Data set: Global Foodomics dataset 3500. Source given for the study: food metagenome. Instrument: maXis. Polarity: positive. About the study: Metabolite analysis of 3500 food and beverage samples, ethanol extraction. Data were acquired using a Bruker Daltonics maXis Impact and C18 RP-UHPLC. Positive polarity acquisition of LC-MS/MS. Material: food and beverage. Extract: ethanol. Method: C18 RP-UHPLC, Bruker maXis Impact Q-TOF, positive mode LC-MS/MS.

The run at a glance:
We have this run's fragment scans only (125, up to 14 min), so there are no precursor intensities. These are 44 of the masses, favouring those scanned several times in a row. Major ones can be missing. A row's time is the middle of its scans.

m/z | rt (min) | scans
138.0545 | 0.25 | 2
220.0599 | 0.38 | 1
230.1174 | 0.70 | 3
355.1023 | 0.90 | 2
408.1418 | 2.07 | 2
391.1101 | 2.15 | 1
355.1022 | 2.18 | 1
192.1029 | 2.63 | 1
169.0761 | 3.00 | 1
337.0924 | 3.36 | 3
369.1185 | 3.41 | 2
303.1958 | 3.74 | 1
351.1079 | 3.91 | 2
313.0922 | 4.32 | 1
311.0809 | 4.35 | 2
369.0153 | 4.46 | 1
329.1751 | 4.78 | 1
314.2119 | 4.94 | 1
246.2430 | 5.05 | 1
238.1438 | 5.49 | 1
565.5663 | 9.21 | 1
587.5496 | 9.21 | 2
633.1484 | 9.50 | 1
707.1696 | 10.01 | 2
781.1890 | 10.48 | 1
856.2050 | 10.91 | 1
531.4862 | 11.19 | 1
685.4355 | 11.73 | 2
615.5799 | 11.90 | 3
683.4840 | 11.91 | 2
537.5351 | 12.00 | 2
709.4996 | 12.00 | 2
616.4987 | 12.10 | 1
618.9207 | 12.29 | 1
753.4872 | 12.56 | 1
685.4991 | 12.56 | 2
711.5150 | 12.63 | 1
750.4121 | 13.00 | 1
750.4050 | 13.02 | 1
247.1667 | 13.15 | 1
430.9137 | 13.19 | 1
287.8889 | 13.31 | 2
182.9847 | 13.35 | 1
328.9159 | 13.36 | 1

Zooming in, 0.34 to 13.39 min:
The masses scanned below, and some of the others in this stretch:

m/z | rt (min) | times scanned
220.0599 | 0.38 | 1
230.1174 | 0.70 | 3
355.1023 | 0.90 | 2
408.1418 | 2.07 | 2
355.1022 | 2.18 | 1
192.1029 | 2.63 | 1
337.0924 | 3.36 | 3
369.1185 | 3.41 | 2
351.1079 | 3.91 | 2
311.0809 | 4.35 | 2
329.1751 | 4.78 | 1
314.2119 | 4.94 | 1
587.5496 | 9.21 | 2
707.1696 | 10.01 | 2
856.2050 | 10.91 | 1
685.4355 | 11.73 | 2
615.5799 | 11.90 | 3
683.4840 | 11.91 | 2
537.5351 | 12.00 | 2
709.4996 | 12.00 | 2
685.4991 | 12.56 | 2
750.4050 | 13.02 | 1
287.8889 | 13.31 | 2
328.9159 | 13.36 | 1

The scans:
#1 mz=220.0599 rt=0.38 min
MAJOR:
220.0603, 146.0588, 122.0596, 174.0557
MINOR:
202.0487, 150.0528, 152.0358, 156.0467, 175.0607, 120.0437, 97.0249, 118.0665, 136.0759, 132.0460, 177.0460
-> Best ion formula, uncertain: C11H10NO4+. (p = 0.76).
Peak assignments:
- m/z 120.0437 C7H6NO+
- m/z 122.0596 C7H8NO+
- m/z 136.0759 C8H10NO+
- m/z 146.0588 C9H8NO+
- m/z 202.0487 C11H8NO3+
- m/z 220.0603 C11H10NO4+ (precursor)
Chance of each structure for C11H9NO4 [M+H]+:
- 0.10 5,8-dihydroxy-2-(methylamino)naphthalene-1,4-dione, CNC1=CC(=O)c2c(O)ccc(O)c2C1=O
- 0.04 3-(2,5-dioxopyrrolidin-1-yl)benzoic acid, O=C(O)c1cccc(N2C(=O)CCC2=O)c1
- 0.03 4-Hydroxy-7-methoxyquinoline-3-carboxylic acid, COc1ccc2c(=O)c(C(=O)O)c[nH]c2c1
- 0.83 none of these

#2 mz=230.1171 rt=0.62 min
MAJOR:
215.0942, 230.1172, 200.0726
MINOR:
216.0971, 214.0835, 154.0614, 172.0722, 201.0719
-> Best ion formula, uncertain: C14H16NO2+. This spectrum alone may not be enough to confirm it. (p = 0.77).
Peak assignments:
- m/z 215.0942 C13H13NO2+•
- m/z 230.1172 C14H16NO2+ (precursor)

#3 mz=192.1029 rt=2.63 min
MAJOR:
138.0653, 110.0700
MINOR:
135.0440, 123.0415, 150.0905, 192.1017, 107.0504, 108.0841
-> Ion formula C11H14NO2+; adduct and structure open. This scan alone may not settle the call. Some main peaks are unassigned, so the spectrum may be mixed.

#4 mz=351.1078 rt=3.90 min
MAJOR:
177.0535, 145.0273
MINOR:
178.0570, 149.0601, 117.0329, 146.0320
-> Ion formula C17H19O8+; adduct and structure open. (p = 1.00).
Peak assignments:
- m/z 117.0329 C8H5O+
- m/z 145.0273 C9H5O2+
- m/z 149.0601 C9H9O2+
- m/z 177.0535 C10H9O3+

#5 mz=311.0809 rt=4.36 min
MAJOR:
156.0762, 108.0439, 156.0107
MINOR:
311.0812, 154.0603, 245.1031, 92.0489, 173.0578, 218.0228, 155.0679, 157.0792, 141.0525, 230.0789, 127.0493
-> Likely Sulfadimethoxine, COc1cc(NS(=O)(=O)c2ccc(N)cc2)nc(OC)n1 (C12H14N4O4S, [M+H]+). (p = 0.79).
Peak assignments:
- m/z 92.0489 C6H6N+ from *c1ccc(N)cc1
- m/z 108.0439 C6H6NO+
- m/z 127.0493 C5H7N2O2+
- m/z 154.0603 C6H8N3O2+ from *Nc1cc(OC)nc(OC)n1
- m/z 156.0107 C6H6NO2S+ from *S(=O)(=O)c1ccc(N)cc1
- m/z 156.0762 C6H10N3O2+ from *Nc1cc(OC)nc(OC)n1
- m/z 218.0228 C6H8N3O4S+ from *S(=O)(=O)Nc1cc(OC)nc(OC)n1
- m/z 245.1031 C12H13N4O2+
- m/z 311.0812 C12H15N4O4S+ (precursor)
Chance of each structure for C12H14N4O4S [M+H]+:
- 0.79 Sulfadimethoxine, COc1cc(NS(=O)(=O)c2ccc(N)cc2)nc(OC)n1
- 0.09 sulphamoprine, COc1cc(OC)nc(NS(=O)(=O)c2ccc(N)cc2)n1
- 0.05 Sulfadoxine, COc1ncnc(NS(=O)(=O)c2ccc(N)cc2)c1OC
- 0.07 none of these

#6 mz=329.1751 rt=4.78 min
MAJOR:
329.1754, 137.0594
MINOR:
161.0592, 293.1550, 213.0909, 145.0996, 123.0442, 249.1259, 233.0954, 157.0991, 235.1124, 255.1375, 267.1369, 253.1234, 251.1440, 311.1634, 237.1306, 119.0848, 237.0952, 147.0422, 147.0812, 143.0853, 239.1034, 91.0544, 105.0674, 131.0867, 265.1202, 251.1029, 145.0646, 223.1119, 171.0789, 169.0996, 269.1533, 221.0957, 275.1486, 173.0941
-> Likely formula C20H24O4 ([M+H]+, ion C20H25O4+). (p = 0.83).
Peak assignments:
- m/z 91.0544 C7H7+
- m/z 119.0848 C9H11+
- m/z 123.0442 C7H7O2+
- m/z 137.0594 C8H9O2+
- m/z 143.0853 C11H11+
- m/z 145.0646 C10H9O+
- m/z 161.0592 C10H9O2+
- m/z 213.0909 C14H13O2+
- m/z 223.1119 C16H15O+
- m/z 233.0954 C17H13O+
- m/z 235.1124 C17H15O+
- m/z 249.1259 C18H17O+
- m/z 255.1375 C17H19O2+
- m/z 265.1202 C18H17O2+
- m/z 267.1369 C18H19O2+
- m/z 269.1533 C18H21O2+
- m/z 311.1634 C20H23O3+
- m/z 329.1754 C20H25O4+ (precursor)

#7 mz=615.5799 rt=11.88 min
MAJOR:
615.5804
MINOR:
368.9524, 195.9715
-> Likely inorganic or metal-containing ion. This scan alone may not settle the call. (p = 0.78)

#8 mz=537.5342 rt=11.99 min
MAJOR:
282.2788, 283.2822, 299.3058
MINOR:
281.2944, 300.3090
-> Tentatively N-[2-(hexadecanoylamino)ethyl]hexadecanamide, CCCCCCCCCCCCCCCC(=O)NCCNC(=O)CCCCCCCCCCCCCCC or a related isomer (C34H68N2O2, [M+H]+). (p = 0.68).
Peak assignments:
- m/z 281.2944 C18H37N2+
- m/z 282.2788 C18H36NO+
- m/z 299.3058 C18H39N2O+

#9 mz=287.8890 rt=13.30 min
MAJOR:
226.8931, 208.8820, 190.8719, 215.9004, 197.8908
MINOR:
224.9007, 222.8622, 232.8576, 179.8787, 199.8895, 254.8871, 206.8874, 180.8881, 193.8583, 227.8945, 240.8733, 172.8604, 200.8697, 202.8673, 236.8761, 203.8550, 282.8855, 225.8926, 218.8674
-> Likely inorganic or metal-containing ion. (p = 0.80)

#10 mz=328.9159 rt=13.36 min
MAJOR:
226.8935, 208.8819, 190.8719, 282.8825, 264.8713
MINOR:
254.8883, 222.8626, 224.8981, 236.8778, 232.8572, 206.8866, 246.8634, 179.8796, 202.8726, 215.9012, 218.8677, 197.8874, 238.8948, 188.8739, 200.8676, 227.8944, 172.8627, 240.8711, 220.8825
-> Likely inorganic or metal-containing ion. (p = 0.80)

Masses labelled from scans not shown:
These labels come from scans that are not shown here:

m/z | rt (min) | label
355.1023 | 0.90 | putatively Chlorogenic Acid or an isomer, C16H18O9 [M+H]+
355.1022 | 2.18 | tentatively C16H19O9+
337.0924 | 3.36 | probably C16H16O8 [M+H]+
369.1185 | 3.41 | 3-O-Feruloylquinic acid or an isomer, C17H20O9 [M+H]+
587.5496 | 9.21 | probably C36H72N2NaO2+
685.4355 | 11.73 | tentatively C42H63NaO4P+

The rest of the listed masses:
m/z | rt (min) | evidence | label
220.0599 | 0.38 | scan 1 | tentatively C11H10NO4+
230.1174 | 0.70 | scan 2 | tentatively C14H16NO2+
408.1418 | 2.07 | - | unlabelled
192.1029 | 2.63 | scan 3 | probably C11H14NO2+ (the spectrum may be mixed)
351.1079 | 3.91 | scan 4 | C17H19O8+
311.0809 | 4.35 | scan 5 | likely Sulfadimethoxine, C12H14N4O4S [M+H]+, often an added standard
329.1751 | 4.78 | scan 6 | probably C20H24O4 [M+H]+
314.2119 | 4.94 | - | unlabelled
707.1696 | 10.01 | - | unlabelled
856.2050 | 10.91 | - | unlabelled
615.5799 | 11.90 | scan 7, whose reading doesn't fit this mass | unlabelled
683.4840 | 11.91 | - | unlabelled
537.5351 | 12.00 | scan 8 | tentatively N-[2-(hexadecanoylamino)ethyl]hexadecanamide or an isomer, C34H68N2O2 [M+H]+, usually a lab contaminant
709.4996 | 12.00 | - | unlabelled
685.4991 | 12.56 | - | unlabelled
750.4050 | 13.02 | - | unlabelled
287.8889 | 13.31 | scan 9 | probably an inorganic or metal-containing ion
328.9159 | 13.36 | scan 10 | probably an inorganic or metal-containing ion